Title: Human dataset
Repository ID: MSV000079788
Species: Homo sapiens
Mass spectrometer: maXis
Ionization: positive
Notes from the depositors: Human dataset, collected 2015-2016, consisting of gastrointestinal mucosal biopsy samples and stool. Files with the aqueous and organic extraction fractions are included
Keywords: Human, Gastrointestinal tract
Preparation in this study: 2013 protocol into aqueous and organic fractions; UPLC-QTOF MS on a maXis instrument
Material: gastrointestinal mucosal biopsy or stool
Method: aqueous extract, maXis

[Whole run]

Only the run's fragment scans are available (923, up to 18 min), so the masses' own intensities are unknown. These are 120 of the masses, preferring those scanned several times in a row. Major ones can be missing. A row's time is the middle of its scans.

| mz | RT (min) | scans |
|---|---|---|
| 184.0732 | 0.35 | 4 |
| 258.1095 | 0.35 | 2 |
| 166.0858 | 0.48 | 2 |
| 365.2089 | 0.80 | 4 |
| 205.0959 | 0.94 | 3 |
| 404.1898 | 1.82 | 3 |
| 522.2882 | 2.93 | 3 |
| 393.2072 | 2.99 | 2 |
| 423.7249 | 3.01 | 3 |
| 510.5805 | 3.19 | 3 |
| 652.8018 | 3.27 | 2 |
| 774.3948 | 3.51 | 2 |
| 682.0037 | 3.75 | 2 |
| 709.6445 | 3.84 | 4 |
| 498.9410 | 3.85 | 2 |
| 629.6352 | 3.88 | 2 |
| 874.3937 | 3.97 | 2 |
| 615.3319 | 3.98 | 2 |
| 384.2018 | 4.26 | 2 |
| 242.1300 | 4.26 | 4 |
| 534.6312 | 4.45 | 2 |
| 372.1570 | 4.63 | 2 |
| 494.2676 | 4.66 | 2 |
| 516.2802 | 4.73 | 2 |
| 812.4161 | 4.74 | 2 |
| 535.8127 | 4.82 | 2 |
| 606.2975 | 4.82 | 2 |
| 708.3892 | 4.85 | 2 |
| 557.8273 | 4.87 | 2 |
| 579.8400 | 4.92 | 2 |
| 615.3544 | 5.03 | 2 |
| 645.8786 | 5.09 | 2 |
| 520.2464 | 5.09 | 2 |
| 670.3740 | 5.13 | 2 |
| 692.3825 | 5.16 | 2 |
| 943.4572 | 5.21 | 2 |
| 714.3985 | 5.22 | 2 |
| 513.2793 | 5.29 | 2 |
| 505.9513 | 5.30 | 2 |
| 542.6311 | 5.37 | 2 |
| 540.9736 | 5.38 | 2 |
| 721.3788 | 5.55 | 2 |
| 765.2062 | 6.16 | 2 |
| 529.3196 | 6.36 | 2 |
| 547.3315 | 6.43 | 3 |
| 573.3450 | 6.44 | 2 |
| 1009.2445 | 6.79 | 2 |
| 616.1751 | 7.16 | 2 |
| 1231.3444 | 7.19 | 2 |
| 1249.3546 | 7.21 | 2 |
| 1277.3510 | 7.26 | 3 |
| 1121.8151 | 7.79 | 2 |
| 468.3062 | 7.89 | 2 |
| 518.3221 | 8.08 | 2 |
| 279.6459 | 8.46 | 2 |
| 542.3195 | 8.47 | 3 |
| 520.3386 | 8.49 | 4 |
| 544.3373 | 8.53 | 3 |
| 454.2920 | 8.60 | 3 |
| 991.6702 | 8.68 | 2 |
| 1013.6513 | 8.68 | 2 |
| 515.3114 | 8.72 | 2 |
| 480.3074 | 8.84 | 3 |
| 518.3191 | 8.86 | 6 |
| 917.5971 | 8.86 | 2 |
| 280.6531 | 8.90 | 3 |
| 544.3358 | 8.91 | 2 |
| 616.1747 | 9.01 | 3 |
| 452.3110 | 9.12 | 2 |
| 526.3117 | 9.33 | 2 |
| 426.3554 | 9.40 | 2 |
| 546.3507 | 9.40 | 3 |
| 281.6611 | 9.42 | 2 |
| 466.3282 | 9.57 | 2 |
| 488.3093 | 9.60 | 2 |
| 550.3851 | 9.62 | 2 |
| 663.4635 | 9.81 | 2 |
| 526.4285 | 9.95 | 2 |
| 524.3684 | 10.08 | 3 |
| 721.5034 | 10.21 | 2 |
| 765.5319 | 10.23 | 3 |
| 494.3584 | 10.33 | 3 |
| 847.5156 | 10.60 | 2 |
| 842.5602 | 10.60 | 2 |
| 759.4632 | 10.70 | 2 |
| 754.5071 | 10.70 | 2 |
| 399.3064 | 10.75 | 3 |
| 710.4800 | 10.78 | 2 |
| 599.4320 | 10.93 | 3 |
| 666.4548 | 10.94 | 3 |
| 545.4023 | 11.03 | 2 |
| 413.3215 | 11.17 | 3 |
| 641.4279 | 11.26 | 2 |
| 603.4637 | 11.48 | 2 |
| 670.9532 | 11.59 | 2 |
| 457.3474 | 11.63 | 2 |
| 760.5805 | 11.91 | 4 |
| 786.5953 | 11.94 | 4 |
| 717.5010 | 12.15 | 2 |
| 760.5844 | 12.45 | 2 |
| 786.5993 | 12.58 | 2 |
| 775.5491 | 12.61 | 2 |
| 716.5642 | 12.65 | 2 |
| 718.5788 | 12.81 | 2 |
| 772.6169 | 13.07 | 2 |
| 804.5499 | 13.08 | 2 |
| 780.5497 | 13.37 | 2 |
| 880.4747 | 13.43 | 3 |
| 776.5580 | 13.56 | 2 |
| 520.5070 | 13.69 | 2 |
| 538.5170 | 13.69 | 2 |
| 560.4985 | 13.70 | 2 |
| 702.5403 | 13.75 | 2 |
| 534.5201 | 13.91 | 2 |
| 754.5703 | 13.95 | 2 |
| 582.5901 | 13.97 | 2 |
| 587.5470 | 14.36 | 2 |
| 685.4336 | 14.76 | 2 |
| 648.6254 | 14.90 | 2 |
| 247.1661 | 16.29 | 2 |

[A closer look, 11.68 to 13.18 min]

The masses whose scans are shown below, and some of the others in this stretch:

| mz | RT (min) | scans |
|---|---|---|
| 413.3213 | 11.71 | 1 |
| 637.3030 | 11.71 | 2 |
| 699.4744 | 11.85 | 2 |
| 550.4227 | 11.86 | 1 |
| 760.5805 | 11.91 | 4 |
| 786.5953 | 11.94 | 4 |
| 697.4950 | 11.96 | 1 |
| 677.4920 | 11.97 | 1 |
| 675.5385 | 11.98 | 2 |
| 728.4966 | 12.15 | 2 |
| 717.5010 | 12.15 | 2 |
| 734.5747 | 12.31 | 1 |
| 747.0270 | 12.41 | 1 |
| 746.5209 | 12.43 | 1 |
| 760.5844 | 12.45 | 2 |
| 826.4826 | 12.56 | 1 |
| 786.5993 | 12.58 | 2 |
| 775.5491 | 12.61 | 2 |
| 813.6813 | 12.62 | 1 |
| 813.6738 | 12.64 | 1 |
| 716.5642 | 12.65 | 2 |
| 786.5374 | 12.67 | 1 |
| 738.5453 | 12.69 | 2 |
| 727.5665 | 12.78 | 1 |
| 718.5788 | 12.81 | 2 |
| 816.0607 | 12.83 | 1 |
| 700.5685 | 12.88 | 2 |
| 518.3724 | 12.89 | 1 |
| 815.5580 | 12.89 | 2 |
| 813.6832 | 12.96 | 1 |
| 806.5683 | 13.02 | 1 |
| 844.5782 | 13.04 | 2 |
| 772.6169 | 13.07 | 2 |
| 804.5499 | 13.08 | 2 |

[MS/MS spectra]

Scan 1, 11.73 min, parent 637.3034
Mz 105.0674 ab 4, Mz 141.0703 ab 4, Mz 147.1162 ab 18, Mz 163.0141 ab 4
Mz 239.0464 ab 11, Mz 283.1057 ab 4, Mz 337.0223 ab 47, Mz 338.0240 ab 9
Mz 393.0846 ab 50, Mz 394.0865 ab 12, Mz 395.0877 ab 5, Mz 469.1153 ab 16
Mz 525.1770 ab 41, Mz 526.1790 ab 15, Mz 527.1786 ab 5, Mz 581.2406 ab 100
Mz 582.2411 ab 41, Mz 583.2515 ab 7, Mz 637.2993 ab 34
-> Ion formula probably C33H51O8P2+. Confidence 0.58.
Annotated peaks:
637.2993: C33H51O8P2+ (precursor)
581.2406: C29H43O8P2+ (C4H8 lost)
525.1770: C25H35O8P2+ (C8H16 lost)
469.1153: C21H27O8P2+ (C12H24 lost)
393.0846: C15H23O8P2+
147.1162: C11H15+
141.0703: C11H9+
Ranked candidates for C33H50O8P2 [M+H]+:
CC(C)(C)c1ccc(OP2(=O)OCC3(CO2)COP(=O)(Oc2ccc(C(C)(C)C)cc2C(C)(C)C)OC3)c(C(C)(C)C)c1, p=0.47
not listed, p=0.53

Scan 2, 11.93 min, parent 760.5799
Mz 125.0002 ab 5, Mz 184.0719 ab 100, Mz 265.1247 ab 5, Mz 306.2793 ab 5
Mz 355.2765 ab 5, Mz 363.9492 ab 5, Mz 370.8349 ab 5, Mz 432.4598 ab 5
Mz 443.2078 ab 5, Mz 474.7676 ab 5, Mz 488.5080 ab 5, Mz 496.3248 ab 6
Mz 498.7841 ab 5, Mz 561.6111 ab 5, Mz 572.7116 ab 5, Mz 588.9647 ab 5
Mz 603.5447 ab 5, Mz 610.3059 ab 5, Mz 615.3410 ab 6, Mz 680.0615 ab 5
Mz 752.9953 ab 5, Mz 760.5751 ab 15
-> Fragments are those of a phosphatidylcholine. Mass fits PC 34:1, C42H82NO8P, as [M+H]+. Only the total of carbons and double bonds is known.
Annotated peaks:
432.4598: C30H58N+
306.2793: C20H36NO+
125.0002: C2H6O4P+

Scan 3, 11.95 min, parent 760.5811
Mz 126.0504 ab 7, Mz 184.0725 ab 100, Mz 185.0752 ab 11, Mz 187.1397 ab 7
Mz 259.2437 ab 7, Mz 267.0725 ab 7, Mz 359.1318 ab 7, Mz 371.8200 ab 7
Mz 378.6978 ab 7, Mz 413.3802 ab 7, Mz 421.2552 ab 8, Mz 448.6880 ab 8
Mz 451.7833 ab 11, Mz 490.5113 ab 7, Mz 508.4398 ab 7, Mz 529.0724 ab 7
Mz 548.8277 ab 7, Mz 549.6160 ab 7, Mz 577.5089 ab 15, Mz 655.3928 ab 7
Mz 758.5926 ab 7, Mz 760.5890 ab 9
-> Fragments are those of a phosphatidylcholine. Mass fits PC 34:1, C42H82NO8P, as [M+H]+.
Annotated peaks:
760.5890: C42H83NO8P+ (precursor)
413.3802: C29H49O+
259.2437: C19H31+
184.0725: C5H15NO4P+

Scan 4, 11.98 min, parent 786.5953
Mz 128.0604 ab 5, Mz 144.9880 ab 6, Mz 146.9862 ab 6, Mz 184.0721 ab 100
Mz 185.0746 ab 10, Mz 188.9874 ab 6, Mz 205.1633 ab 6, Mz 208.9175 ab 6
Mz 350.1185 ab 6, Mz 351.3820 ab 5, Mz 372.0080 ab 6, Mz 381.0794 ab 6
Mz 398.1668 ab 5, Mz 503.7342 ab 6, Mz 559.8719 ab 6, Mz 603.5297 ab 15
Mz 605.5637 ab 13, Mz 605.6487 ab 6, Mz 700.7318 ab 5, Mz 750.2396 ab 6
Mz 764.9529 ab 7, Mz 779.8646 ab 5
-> Composition C44H85NO8P+; not identified further. Confidence 1.00.
Annotated peaks:
184.0721: C5H15NO4P+

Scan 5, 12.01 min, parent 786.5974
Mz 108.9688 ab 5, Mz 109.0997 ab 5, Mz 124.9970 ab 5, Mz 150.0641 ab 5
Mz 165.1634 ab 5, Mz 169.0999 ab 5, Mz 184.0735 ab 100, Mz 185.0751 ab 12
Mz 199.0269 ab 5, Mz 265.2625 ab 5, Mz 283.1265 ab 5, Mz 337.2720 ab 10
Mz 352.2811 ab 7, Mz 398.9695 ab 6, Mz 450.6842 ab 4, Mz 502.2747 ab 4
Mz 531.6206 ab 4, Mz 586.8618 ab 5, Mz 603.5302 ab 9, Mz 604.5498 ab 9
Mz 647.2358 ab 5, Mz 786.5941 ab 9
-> PC 36:2, C44H84NO8P, [M+H]+; phosphatidylcholine by its class-specific fragments.
Annotated peaks:
786.5941: C44H85NO8P+ (precursor)
337.2720: C21H37O3+
184.0735: C5H15NO4P+
169.0999: C6H18O3P+
165.1634: C12H21+
108.9688: CH2O4P+

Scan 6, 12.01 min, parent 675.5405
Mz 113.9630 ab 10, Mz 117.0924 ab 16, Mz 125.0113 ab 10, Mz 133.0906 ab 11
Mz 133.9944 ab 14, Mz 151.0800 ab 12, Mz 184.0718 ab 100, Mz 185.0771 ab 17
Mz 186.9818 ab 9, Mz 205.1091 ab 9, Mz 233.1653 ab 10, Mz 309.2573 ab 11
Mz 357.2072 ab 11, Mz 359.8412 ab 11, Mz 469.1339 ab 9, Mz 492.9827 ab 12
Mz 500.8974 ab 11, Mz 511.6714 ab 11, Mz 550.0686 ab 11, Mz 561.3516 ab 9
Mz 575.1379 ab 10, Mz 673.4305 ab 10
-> Fragments are those of a sphingomyelin. Mass fits SM 32:1;O2, C37H75N2O6P, as [M+H]+.

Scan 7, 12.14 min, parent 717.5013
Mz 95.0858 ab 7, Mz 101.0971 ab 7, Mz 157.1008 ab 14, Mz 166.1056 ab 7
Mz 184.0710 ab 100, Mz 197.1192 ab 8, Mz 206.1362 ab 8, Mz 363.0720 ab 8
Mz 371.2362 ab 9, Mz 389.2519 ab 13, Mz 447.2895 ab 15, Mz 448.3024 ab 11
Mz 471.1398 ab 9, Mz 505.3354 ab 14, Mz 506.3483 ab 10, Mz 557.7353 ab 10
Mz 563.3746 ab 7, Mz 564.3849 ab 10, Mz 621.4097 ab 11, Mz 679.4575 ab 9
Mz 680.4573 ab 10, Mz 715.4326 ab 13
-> By mass alone: 101.0971 C6H13O+, 95.0858 C7H11+. No formula scored well. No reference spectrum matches.

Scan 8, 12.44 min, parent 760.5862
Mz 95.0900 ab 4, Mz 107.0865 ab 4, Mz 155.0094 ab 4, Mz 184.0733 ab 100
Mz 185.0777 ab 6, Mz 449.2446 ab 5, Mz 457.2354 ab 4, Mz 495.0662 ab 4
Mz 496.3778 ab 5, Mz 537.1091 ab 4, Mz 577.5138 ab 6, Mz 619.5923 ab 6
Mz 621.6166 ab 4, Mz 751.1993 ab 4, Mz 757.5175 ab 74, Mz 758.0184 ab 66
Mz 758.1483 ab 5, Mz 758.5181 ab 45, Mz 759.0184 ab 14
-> Lipid: PC 34:1 (C42H82NO8P, [M+H]+).
Annotated peaks:
621.6166: C41H81O3+ (CH2NO5P lost)
496.3778: C25H55NO6P+
184.0733: C5H15NO4P+
155.0094: C3H8O5P+
107.0865: C8H11+

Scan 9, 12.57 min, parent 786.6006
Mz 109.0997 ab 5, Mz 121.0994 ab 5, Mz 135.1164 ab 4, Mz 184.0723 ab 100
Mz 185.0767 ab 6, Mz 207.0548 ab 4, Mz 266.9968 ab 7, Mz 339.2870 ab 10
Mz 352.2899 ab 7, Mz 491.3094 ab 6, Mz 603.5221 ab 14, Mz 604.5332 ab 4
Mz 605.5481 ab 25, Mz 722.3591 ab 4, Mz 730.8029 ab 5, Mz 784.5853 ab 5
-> Lipid: PC 36:2 (C44H84NO8P, [M+H]+). Only the total of carbons and double bonds is known.
Annotated peaks:
605.5481: C39H73O4+ (C5H12NO4P lost)
604.5332: C38H70NO4+ (C6H15O4P lost)
184.0723: C5H15NO4P+
135.1164: C10H15+

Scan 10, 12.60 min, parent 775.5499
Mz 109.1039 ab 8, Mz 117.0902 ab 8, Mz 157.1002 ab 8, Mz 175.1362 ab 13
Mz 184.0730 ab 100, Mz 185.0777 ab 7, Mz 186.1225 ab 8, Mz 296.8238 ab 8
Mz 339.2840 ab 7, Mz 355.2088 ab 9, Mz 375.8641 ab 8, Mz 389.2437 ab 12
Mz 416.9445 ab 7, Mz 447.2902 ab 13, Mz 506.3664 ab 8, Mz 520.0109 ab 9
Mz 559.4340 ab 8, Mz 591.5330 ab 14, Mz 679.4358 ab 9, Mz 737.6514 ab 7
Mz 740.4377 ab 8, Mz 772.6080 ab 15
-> No formula scored well. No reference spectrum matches.

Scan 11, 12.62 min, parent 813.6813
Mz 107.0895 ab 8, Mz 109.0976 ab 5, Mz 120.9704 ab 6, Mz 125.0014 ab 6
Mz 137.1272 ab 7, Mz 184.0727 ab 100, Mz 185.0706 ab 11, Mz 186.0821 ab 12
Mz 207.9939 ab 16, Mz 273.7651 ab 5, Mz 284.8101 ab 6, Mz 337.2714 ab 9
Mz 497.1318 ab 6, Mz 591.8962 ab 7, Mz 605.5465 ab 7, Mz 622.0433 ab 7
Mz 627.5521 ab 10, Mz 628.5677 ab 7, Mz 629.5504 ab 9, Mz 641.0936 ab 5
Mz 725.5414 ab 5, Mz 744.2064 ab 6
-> Lipid: SM 42:2;O2 (C47H93N2O6P, [M+H]+). Only the total of carbons and double bonds is known.
Annotated peaks:
185.0706: C11H9N2O+
184.0727: C5H15NO4P+

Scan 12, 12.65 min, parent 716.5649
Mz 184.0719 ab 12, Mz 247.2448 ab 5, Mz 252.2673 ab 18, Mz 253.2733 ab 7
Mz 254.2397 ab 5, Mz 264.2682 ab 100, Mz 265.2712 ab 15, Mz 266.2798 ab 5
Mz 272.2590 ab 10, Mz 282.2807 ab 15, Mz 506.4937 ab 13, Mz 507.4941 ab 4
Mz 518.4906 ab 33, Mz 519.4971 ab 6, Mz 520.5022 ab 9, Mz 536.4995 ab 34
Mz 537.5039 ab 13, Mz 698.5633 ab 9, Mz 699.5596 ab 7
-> Ion C40H78NO9+, likely [M+H]+ of C40H77NO9; structure open. Confidence 0.97. Class: Sphingolipids.
Annotated peaks:
536.4995: C38H64O+•
518.4906: C34H64NO2+ (C6H14O7 lost)
507.4941: C37H63+
506.4937: C33H64NO2+
282.2807: C18H36NO+
272.2590: C16H34NO2+
264.2682: C18H34N+
252.2673: C17H34N+

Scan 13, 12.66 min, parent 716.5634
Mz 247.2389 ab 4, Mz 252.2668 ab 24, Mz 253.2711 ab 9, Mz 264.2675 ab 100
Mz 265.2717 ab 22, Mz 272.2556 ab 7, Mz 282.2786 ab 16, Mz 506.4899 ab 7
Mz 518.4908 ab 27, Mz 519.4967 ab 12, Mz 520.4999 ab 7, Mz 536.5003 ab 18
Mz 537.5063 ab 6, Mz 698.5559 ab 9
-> Lipid HexCer 34:1;O3 (C40H77NO9, [M+H]+); chains and positions are not fixed. Confidence 0.93.
Annotated peaks:
698.5559: C40H76NO8+ (H2O lost)
536.5003: C34H66NO3+ (C6H12O6 lost)
518.4908: C34H64NO2+ (C6H14O7 lost)
506.4899: C33H64NO2+
282.2786: C18H36NO+
264.2675: C18H34N+

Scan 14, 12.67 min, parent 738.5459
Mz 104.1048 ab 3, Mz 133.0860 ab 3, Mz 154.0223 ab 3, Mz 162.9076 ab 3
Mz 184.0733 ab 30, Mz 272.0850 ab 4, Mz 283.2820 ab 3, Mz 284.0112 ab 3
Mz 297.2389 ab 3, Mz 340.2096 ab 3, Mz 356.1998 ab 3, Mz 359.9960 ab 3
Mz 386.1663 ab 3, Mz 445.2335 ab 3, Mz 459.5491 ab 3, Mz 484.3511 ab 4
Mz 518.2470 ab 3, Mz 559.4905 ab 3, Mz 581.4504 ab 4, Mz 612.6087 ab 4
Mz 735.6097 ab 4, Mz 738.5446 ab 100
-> Comes out with scan 13, and together they fit one molecule, C40H77NO9, as [M+H]+ there and [M+Na]+ here. From this scan alone: Ion formula probably C42H77NO7P+. This scan alone may not settle the call. Confidence 0.60.
Annotated peaks:
738.5446: C42H77NO7P+ (precursor)
581.4504: C31H66O7P+ (C11H11N lost)
445.2335: C22H38O7P+
184.0733: C5H15NO4P+

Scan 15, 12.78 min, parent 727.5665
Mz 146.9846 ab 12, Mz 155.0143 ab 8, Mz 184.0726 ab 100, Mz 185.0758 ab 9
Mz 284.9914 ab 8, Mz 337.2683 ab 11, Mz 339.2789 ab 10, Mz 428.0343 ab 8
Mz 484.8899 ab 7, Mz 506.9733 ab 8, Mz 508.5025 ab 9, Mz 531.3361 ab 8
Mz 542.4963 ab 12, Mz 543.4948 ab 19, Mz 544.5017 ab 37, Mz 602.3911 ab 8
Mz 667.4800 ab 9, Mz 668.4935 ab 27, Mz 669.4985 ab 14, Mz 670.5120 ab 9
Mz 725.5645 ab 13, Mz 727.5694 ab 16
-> Composition C39H81N2NaO6P+; not identified further. This ion alone may not settle the call. Confidence 0.90.
Annotated peaks:
670.5120: C36H74NNaO6P+ (C3H7N lost)
669.4985: C35H71N2NaO6P+ (C4H10 lost)
542.4963: C36H64NO2+
146.9846: C4H4O4P+

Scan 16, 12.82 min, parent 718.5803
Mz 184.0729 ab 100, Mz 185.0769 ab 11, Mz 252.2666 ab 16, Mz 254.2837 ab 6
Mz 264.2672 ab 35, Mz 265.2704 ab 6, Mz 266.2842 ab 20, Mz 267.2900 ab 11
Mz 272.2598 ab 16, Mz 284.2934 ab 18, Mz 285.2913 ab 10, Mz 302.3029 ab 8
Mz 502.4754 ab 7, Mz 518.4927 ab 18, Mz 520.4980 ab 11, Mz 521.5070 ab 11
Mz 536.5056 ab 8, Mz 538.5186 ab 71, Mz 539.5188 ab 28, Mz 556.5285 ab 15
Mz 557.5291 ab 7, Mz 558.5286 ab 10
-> Mass differences fit C6H10O5 to 556.5285, C6H12O6 to 538.5186. No formula scored well. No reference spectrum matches.

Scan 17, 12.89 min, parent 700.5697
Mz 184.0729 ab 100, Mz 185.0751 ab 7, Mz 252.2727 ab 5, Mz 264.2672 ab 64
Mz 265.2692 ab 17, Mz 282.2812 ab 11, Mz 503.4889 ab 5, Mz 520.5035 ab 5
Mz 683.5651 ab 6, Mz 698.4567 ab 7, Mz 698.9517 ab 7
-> Lipid: HexCer 18:1;O2/16:0 (C40H77NO8, [M+H]+).
Annotated peaks:
282.2812: C18H36NO+
264.2672: C18H34N+

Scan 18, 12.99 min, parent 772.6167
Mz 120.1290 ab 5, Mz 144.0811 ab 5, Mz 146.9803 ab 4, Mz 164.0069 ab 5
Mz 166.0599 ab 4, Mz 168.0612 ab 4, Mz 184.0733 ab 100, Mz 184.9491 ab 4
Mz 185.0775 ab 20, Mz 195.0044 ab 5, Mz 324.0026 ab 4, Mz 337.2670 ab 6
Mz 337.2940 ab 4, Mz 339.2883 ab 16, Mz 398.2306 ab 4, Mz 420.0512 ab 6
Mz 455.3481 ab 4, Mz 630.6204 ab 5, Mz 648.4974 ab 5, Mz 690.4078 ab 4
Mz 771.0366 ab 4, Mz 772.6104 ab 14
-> Likely the lipid PC O-36:2 (C44H86NO7P, [M+H]+). Confidence 0.78.
Annotated peaks:
648.4974: C35H71NO7P+ (C9H16 lost)
630.6204: C42H80NO2+ (C2H7O5P lost)
455.3481: C23H52O6P+
339.2883: C21H39O3+
195.0044: C5H8O6P+
184.0733: C5H15NO4P+
144.0811: C10H10N+

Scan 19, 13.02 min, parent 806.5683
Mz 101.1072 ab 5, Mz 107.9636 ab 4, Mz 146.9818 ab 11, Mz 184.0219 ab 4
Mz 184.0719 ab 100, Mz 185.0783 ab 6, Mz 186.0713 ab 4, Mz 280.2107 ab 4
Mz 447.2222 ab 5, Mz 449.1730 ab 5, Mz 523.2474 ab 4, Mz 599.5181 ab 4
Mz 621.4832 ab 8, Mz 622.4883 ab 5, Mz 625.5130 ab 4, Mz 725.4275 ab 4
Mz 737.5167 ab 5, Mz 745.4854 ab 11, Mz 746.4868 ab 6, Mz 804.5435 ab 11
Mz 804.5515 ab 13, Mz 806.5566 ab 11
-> Composition C46H81NO8P+; not identified further. Confidence 0.98. Class: Glycerophospholipids.
Annotated peaks:
737.5167: C42H74O8P+ (C4H7N lost)
621.4832: C34H70O7P+ (C12H11NO lost)
523.2474: C27H40O8P+
280.2107: C13H30NO5+

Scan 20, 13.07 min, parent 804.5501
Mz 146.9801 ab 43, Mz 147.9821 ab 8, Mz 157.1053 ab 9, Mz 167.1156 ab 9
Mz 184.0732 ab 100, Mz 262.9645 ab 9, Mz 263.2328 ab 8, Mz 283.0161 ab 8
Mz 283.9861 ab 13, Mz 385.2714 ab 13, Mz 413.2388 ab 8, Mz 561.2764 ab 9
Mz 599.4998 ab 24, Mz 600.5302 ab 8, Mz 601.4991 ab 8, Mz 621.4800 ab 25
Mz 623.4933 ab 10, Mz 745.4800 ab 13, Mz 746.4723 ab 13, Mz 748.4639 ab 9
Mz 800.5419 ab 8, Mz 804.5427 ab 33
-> Ion C46H79NO8P+, likely [M+H]+ of C46H78NO8P; structure open. Confidence 0.84.
Annotated peaks:
746.4723: C42H69NO8P+ (C4H10 lost)
745.4800: C43H70O8P+ (C3H9N lost)
283.0161: C15H8O4P+
184.0732: C5H15NO4P+

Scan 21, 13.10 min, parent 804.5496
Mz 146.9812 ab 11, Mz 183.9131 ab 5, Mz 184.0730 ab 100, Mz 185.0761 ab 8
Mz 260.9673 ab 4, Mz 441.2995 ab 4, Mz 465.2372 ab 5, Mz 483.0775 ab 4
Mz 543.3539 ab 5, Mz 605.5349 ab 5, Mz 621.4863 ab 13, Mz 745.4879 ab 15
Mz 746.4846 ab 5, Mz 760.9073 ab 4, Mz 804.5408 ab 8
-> Ion C46H79NO8P+, likely [M+H]+ of C46H78NO8P; structure open. Confidence 0.93. Class: Glycerophospholipids.
Annotated peaks:
184.0730: C5H15NO4P+

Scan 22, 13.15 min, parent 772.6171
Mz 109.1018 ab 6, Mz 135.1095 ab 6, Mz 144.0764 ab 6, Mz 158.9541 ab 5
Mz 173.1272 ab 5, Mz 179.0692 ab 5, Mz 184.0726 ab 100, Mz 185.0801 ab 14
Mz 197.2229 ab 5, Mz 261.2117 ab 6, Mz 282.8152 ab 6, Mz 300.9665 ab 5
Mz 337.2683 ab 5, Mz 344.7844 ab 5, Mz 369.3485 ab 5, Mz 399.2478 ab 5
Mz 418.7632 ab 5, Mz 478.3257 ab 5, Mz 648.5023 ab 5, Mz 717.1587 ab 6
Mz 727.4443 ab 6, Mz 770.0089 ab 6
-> ether phosphatidylcholine; PC O-36:2; C44H86NO7P; [M+H]+.
Annotated peaks:
185.0801: C9H13O4+
184.0726: C5H15NO4P+
179.0692: C10H11O3+
109.1018: C8H13+

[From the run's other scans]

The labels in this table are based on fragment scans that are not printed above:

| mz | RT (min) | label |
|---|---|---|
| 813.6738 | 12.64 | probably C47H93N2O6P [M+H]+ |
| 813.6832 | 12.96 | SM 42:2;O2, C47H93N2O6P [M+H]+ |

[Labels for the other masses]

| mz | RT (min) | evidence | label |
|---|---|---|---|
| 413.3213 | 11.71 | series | probably a PEG-type polymer or detergent, one of a series with steps of C2H4O |
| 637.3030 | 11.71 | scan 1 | tentatively C33H51O8P2+ |
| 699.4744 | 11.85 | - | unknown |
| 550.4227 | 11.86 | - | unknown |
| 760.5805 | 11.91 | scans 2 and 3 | PC 34:1, C42H82NO8P [M+H]+ |
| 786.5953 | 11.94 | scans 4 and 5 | PC 36:2, C44H84NO8P [M+H]+ |
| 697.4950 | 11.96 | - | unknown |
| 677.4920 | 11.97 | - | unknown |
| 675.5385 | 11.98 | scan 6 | SM 32:1;O2, C37H75N2O6P [M+H]+ |
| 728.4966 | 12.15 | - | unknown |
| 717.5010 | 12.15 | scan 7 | unknown |
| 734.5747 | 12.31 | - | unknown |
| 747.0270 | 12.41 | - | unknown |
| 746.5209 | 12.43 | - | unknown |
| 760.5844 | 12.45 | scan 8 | PC 34:1, C42H82NO8P [M+H]+ |
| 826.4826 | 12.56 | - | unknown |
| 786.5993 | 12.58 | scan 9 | PC 36:2, C44H84NO8P [M+H]+ |
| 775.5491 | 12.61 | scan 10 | unknown |
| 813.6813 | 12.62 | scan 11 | SM 42:2;O2, C47H93N2O6P [M+H]+ |
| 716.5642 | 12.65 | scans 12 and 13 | HexCer 34:1;O3, C40H77NO9 [M+H]+ |
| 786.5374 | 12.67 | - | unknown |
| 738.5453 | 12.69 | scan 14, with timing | tentatively C42H77NO7P+, though it may just be [M+Na]+ of the molecule that gives 716.5642 (HexCer 34:1;O3) |
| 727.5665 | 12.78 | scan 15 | probably C39H81N2NaO6P+ |
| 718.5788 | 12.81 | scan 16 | unknown |
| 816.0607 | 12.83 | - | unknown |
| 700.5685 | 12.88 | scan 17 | HexCer 18:1;O2/16:0, C40H77NO8 [M+H]+ |
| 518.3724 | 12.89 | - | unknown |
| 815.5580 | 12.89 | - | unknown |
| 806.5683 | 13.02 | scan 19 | C46H81NO8P+ |
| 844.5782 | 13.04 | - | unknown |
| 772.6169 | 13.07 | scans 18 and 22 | likely PC O-36:2, C44H86NO7P [M+H]+ |
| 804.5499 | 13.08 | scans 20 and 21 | probably C46H78NO8P [M+H]+ |